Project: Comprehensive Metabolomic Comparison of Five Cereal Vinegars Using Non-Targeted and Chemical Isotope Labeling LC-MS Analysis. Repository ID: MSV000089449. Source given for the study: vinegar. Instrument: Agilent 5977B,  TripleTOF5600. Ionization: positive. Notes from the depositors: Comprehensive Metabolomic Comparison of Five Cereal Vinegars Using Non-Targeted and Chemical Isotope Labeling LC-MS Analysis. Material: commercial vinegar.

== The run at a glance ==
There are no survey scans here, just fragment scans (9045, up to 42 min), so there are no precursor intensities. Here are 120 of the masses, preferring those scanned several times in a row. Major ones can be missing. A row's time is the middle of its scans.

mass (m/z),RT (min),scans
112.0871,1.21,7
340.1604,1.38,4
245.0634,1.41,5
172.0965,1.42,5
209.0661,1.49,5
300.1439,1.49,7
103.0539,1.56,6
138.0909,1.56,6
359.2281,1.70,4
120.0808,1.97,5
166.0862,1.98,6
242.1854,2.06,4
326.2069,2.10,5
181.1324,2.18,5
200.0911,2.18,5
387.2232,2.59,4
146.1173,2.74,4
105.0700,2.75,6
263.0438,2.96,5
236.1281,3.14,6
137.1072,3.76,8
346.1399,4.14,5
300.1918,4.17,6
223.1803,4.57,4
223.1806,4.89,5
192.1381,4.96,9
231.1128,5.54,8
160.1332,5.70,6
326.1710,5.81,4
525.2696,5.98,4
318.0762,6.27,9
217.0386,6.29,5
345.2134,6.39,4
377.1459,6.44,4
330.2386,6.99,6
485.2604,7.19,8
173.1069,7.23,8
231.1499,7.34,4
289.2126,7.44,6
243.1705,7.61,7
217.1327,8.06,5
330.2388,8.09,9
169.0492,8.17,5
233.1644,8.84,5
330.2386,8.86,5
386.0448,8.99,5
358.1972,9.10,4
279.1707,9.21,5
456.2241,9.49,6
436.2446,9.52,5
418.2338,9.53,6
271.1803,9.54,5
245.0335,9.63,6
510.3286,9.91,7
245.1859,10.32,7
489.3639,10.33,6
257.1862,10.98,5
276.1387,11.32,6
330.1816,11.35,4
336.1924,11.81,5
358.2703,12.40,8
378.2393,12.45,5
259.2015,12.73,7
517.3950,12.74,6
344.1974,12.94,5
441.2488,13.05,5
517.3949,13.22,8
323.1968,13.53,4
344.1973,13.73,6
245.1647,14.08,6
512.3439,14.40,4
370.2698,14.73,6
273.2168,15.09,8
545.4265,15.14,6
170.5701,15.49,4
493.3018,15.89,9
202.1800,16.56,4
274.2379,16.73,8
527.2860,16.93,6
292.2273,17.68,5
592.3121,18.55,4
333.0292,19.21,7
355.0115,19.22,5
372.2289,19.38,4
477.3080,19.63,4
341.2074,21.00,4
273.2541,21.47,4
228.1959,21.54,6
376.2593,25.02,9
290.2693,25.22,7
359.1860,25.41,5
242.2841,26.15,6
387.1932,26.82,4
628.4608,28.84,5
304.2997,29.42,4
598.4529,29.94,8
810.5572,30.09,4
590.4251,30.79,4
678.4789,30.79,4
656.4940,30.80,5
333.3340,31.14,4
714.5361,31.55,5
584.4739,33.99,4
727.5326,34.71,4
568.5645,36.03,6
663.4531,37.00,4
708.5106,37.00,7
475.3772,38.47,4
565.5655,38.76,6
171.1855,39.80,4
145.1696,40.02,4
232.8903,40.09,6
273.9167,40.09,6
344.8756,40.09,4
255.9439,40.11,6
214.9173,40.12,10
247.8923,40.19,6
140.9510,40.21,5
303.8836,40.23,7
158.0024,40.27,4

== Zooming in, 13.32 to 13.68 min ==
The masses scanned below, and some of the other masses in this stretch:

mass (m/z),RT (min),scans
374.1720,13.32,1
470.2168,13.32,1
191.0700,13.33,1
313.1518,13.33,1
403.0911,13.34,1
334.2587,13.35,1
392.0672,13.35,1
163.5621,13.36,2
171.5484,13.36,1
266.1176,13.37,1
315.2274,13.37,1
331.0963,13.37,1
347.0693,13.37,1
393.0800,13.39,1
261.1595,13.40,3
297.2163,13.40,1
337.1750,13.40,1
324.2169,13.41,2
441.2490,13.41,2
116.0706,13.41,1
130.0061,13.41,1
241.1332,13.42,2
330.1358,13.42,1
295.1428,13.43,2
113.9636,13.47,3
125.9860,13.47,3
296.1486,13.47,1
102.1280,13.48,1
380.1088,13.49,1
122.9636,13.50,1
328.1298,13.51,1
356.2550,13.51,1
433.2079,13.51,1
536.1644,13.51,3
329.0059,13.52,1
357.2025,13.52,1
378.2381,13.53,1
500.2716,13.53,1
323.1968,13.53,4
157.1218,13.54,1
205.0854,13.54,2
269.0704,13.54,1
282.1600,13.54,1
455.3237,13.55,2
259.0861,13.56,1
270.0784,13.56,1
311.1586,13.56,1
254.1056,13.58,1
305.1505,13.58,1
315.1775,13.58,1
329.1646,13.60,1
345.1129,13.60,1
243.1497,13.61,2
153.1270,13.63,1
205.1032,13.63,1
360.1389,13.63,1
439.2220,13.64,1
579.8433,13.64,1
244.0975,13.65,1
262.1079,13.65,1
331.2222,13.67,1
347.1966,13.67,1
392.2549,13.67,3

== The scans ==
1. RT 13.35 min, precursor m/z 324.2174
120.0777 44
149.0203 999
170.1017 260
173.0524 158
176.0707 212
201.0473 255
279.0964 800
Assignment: Best ion formula, uncertain: C18H30NO4+. This scan alone may not settle the call. Much of the strong signal is not assigned to this ion.

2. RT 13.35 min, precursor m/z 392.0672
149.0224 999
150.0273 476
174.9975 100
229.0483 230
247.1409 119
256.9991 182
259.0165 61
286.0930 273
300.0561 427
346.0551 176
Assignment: Ranked ion formulas (unconfirmed): C18H15N3NaO4S+, score 0.08.

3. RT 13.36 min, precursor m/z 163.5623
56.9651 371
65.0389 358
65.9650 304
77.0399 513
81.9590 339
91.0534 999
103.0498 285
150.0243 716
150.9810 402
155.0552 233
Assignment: Unknown.

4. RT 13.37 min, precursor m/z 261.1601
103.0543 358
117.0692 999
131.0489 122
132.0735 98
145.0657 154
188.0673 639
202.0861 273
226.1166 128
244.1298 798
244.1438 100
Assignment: The ion is C15H21N2O2+.
Peaks:
103.0543 C8H7+
117.0692 C9H9+
131.0489 C9H7O+
145.0657 C10H9O+
202.0861 C12H12NO2+ (loss of C3H9N)

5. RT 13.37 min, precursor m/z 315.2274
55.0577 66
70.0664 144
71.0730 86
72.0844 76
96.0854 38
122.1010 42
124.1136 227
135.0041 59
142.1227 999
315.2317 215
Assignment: Ion C16H31N2O4+, likely [M+H]+ of C16H30N2O4; structure open.
Peaks:
70.0664 C4H8N+
142.1227 C8H16NO+
315.2317 C16H31N2O4+ precursor

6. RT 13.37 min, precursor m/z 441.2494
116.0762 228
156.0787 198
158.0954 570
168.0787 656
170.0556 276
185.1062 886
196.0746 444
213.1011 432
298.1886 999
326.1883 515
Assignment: Low-mass fragments fit 170.0556 C6H8N3O3+.

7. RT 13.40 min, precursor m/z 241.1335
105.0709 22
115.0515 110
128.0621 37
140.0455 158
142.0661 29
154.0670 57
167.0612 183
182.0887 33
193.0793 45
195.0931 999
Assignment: Neutral losses: C2H6O to 195.0931. Ranked ion formulas (unconfirmed): C15H17N2O+, score 0.88. The first would be C15H16N2O as [M+H]+. If C15H17N2O+: peaks explained: 195.0931 C13H11N2+, 167.0612 C11H7N2+.

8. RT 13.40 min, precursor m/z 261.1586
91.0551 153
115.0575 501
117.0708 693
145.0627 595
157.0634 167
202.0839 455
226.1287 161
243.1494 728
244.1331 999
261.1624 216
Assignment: Ion C15H21N2O2+, likely [M+H]+ of C15H20N2O2; structure open.
Peaks:
91.0551 C7H7+
117.0708 C9H9+
243.1494 C15H19N2O+ (loss of H2O)
244.1331 C15H18NO2+ (loss of NH3)
261.1624 C15H21N2O2+ precursor

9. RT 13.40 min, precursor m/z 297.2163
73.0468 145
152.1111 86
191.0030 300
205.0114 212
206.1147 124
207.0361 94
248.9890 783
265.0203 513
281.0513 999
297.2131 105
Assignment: Best ion formula, uncertain: C16H29N2O3+. Another ion of the same compound would help confirm this. Much of the strong signal is not assigned to this ion.

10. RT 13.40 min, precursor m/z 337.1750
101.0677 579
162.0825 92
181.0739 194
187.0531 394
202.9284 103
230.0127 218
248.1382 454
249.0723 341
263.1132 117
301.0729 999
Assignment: The ion is C17H25N2O5+. Another ion of the same compound would help confirm this.

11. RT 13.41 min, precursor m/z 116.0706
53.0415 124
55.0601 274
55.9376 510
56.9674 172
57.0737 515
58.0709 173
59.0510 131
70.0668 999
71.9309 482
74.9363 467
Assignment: Best ion formula, uncertain: C5H10NO2+. May be an in-source fragment. Much of the strong signal is not assigned to this ion.

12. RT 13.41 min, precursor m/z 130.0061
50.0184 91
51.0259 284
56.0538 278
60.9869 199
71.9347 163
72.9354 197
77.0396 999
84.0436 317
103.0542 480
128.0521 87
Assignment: No annotation.

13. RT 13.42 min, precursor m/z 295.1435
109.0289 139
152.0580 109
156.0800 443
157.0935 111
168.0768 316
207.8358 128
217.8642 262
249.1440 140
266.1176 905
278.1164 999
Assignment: Ion C18H19N2O2+, likely [M+H]+ of C18H18N2O2; structure open.
Peaks:
109.0289 C6H5O2+
152.0580 C7H8N2O2+•
156.0800 C11H10N+
266.1176 C17H16NO2+ (loss of CH3N)
278.1164 C18H16NO2+ (loss of NH3)
Ranked candidates for C18H18N2O2 [M+H]+:
COc1ccc2[nH]c3c(c2c1)CCNC3c1cccc(O)c1, p=6%
COc1ccc2[nH]c3c(c2c1)CCNC3c1ccccc1O, p=4%
other, p=90%

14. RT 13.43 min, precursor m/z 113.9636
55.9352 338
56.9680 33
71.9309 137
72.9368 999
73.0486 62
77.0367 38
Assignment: Likely inorganic or metal-containing ion.

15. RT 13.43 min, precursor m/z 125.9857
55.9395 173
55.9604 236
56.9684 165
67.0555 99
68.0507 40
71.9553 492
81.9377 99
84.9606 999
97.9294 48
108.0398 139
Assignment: Likely inorganic or metal-containing ion.

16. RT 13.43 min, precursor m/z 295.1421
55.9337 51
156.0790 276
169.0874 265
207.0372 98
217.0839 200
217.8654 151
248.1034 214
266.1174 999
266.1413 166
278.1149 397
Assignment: Best ion formula, uncertain: C18H19N2O2+. This scan alone may not settle the call.

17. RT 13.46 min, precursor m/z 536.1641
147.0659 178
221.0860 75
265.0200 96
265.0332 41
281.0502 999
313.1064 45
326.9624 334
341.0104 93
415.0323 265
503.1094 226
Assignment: Likely siloxane background ion.

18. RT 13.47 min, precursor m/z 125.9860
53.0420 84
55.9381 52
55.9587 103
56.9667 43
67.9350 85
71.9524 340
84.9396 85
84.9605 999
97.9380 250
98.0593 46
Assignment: Likely inorganic or metal-containing ion.

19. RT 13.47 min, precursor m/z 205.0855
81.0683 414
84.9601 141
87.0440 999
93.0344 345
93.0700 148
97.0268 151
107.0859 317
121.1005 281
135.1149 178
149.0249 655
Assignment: Best ion formula, uncertain: C12H13O3+. This scan alone may not settle the call.
Peaks:
87.0440 C4H7O2+
93.0344 C6H5O+
93.0700 C7H9+
107.0859 C8H11+ (loss of C4H2O3)
121.1005 C9H13+ (loss of C3O3)
Ranked candidates:
Monobutyl phthalate, CCCCOC(=O)c1ccccc1C(=O)O as [M+H-H2O]+, p=10%
CC1(C)CC(=O)c2cc(C=O)ccc2O1 as [M+H]+, p=3%
other, p=87%

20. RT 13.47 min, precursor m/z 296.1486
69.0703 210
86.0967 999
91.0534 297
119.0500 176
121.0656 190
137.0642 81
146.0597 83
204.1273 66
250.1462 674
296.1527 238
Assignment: Ion C15H22NO5+, likely [M+H]+ of C15H21NO5; structure open.
Peaks:
69.0703 C5H9+
86.0967 C5H12N+
91.0534 C7H7+
119.0500 C8H7O+
121.0656 C8H9O+
146.0597 C9H8NO+
296.1527 C15H22NO5+ precursor
Ranked candidates for C15H21NO5 [M+H]+:
CC(C)CC(NC(=O)C(O)Cc1ccc(O)cc1)C(=O)O (in silico), p=9%
CC(C)CC(NC(Cc1ccc(O)cc1)C(=O)O)C(=O)O, p=5%
CCC(C)C(NC(=O)C(O)Cc1ccc(O)cc1)C(=O)O (in silico), p=3%
other, p=83%

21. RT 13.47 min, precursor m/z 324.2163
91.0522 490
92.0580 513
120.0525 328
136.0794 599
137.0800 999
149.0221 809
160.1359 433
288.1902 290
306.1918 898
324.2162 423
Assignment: Best ion formula, uncertain: C18H30NO4+. Much of the strong signal is not assigned to this ion.

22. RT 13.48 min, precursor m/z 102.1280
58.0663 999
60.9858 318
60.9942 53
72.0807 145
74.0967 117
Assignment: Ion C6H16N+, likely [M+H]+ of C6H15N; structure open. Class: Organonitrogen compounds.
Peaks:
58.0663 C3H8N+ (loss of C3H8)
72.0807 C4H10N+ (loss of C2H6)
74.0967 C4H12N+ (loss of C2H4)
Ranked candidates for C6H15N [M+H]+:
hexylamine, CCCCCCN, p=43%
Triethylamine, CCN(CC)CC, p=16%
methanidyl(3-methylbutyl)azanium, [CH2-][NH2+]CCC(C)C, p=5%
other, p=36%

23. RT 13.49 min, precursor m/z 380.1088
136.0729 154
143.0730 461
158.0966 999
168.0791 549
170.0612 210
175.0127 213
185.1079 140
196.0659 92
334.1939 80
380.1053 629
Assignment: Low-mass fragments fit 158.0966 C11H12N+. Ranked ion formulas (unconfirmed): C17H22N3O3S2+, score 0.38.

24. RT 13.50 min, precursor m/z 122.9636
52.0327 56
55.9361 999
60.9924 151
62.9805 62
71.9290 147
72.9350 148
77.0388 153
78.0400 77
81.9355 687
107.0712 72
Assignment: Likely inorganic or metal-containing ion.

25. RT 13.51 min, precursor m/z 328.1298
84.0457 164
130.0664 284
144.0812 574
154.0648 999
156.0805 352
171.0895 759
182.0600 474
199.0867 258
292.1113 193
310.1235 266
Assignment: Ion C17H18N3O4+, likely [M+H]+ of C17H17N3O4; structure open.
Peaks:
84.0457 C4H6NO+
130.0664 C9H8N+
144.0812 C10H10N+
154.0648 C11H8N+
156.0805 C11H10N+
182.0600 C12H8NO+
199.0867 C12H11N2O+

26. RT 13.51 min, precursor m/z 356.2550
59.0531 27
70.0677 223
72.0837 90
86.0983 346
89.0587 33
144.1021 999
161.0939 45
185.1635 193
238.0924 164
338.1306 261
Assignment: Best ion formula, uncertain: C18H34N3O4+. This scan alone may not settle the call.

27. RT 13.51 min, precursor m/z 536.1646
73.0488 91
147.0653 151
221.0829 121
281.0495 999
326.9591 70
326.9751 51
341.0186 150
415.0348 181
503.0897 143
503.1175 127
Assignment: Likely siloxane background ion.

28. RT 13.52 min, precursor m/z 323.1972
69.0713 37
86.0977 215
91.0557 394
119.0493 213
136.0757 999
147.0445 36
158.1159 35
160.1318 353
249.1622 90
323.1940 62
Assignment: [M+H]+ of C17H26N2O4; a weak lead is CCOC(=O)C(CC(C)C)NC(=O)C(N)Cc1ccc(O)cc1 or something close to it. Class: Carboxylic acids and derivatives.
Peaks:
86.0977 C5H12N+
119.0493 C8H7O+
136.0757 C8H10NO+
323.1940 C17H27N2O4+ precursor
Ranked candidates for C17H26N2O4 [M+H]+:
CCOC(=O)C(CC(C)C)NC(=O)C(N)Cc1ccc(O)cc1, p=17%
other, p=83%

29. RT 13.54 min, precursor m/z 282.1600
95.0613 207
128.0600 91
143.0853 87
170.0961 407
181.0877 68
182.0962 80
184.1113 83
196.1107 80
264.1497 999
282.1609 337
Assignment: Ion C17H20N3O+, likely [M+H]+ of C17H19N3O; structure open.
Peaks:
95.0613 C5H7N2+
143.0853 C11H11+
170.0961 C12H12N+
182.0962 C13H12N+
184.1113 C13H14N+ (loss of C4H6N2O)
264.1497 C17H18N3+ (loss of H2O)
282.1609 C17H20N3O+ precursor

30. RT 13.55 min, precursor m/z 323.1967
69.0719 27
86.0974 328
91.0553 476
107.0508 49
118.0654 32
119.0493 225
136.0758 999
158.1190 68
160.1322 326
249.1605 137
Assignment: [M+H]+ of C17H26N2O4; a weak lead is CCOC(=O)C(CC(C)C)NC(=O)C(N)Cc1ccc(O)cc1 or something close to it. Class: Carboxylic acids and derivatives.
Peaks:
86.0974 C5H12N+
91.0553 C7H7+
119.0493 C8H7O+
136.0758 C8H10NO+
249.1605 C14H21N2O2+ (loss of C3H6O2)
Ranked candidates for C17H26N2O4 [M+H]+:
CCOC(=O)C(CC(C)C)NC(=O)C(N)Cc1ccc(O)cc1, p=17%
other, p=83%

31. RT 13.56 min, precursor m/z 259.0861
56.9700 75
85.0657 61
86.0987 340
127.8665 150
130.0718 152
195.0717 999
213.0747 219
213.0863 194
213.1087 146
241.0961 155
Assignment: Neutral losses: CH2O2 + H2O to 195.0717. Low-mass fragments fit 85.0657 C5H9O+.

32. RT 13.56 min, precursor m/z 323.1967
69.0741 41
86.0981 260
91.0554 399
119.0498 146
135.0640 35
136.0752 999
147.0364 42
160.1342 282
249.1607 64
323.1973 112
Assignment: [M+H]+ of C17H26N2O4; a weak lead is CCOC(=O)C(CC(C)C)NC(=O)C(N)Cc1ccc(O)cc1 or something close to it. Class: Carboxylic acids and derivatives.
Peaks:
91.0554 C7H7+
119.0498 C8H7O+
136.0752 C8H10NO+
160.1342 C8H18NO2+
249.1607 C14H21N2O2+ (loss of C3H6O2)
323.1973 C17H27N2O4+ precursor
Ranked candidates for C17H26N2O4 [M+H]+:
CCOC(=O)C(CC(C)C)NC(=O)C(N)Cc1ccc(O)cc1, p=17%
other, p=83%

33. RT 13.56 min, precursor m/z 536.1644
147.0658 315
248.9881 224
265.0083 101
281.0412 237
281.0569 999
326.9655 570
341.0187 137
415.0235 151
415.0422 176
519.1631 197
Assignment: Likely siloxane background ion.

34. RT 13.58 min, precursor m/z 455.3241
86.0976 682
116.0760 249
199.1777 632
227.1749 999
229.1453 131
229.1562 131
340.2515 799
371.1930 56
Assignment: Ion C23H43N4O5+, likely [M+H]+ of C23H42N4O5; structure open.
Peaks:
86.0976 C5H12N+
227.1749 C12H23N2O2+
229.1562 C11H21N2O3+
340.2515 C22H32N2O+•

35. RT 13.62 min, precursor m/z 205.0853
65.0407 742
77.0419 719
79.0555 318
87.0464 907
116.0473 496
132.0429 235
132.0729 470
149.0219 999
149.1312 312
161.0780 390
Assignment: Best ion formula, uncertain: C12H13O3+. Much of the strong signal is not assigned to this ion.

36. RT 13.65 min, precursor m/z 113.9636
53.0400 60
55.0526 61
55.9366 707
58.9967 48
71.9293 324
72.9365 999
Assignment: Likely inorganic or metal-containing ion.

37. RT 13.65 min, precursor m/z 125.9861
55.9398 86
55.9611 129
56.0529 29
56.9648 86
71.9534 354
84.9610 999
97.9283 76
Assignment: Likely inorganic or metal-containing ion.

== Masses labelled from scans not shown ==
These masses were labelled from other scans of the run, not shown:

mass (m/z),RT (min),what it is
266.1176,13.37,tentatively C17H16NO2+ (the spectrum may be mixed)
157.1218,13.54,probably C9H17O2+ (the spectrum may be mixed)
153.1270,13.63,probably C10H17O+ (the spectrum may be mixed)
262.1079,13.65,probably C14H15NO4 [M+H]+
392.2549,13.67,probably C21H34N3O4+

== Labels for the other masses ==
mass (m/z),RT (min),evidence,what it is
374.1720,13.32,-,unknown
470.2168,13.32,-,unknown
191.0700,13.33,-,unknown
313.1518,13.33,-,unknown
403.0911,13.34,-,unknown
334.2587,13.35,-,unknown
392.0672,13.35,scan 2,unknown
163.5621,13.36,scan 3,unknown
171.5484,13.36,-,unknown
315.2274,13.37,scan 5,probably C16H30N2O4 [M+H]+
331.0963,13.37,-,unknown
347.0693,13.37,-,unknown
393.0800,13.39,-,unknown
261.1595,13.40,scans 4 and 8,probably C15H20N2O2 [M+H]+
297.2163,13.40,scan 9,tentatively C16H29N2O3+ (the spectrum may be mixed)
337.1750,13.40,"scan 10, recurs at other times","probably C17H25N2O5+ (perhaps background, or a peak's tail)"
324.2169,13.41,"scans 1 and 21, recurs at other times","tentatively C18H30NO4+ (the spectrum may be mixed) (perhaps background, or a peak's tail)"
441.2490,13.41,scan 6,unknown
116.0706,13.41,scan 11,tentatively C5H10NO2+ (the spectrum may be mixed)
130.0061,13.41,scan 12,unknown
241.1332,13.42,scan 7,unknown
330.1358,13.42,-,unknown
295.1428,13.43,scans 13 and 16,probably C18H18N2O2 [M+H]+
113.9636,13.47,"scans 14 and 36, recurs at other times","probably an inorganic or metal-containing ion (perhaps background, or a peak's tail)"
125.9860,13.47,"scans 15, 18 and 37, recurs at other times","probably an inorganic or metal-containing ion (perhaps background, or a peak's tail)"
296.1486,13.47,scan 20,probably C15H21NO5 [M+H]+
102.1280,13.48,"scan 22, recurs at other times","probably C6H15N [M+H]+ (perhaps background, or a peak's tail)"
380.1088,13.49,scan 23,unknown
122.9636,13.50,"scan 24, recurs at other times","probably an inorganic or metal-containing ion (perhaps background, or a peak's tail)"
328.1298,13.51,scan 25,probably C17H17N3O4 [M+H]+
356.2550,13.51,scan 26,tentatively C18H34N3O4+
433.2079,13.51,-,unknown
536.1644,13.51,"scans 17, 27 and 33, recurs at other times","probably a siloxane background ion (perhaps background, or a peak's tail)"
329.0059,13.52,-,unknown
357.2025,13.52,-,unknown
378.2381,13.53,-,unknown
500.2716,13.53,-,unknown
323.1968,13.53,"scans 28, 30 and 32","tentatively CCOC(=O)C(CC(C)C)NC(=O)C(N)Cc1ccc(O)cc1 or an isomer, C17H26N2O4 [M+H]+"
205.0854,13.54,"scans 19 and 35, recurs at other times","tentatively C12H13O3+ (perhaps background, or a peak's tail)"
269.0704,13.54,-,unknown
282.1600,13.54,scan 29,probably C17H19N3O [M+H]+
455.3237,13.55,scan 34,probably C23H42N4O5 [M+H]+
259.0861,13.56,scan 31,unknown
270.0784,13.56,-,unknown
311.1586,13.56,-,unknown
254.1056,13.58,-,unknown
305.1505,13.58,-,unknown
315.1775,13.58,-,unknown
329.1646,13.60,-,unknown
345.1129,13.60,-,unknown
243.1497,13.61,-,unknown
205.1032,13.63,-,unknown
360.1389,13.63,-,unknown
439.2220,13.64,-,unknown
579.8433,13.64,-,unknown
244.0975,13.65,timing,probably [M+H-H2O]+ of the molecule that gives 262.1079 (C14H15NO4)
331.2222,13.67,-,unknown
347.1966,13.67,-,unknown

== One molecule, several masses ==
- At 13.65 min, 2 masses probably come from one molecule, C14H15NO4: 262.1079 [M+H]+ and 244.0975 [M+H-H2O]+.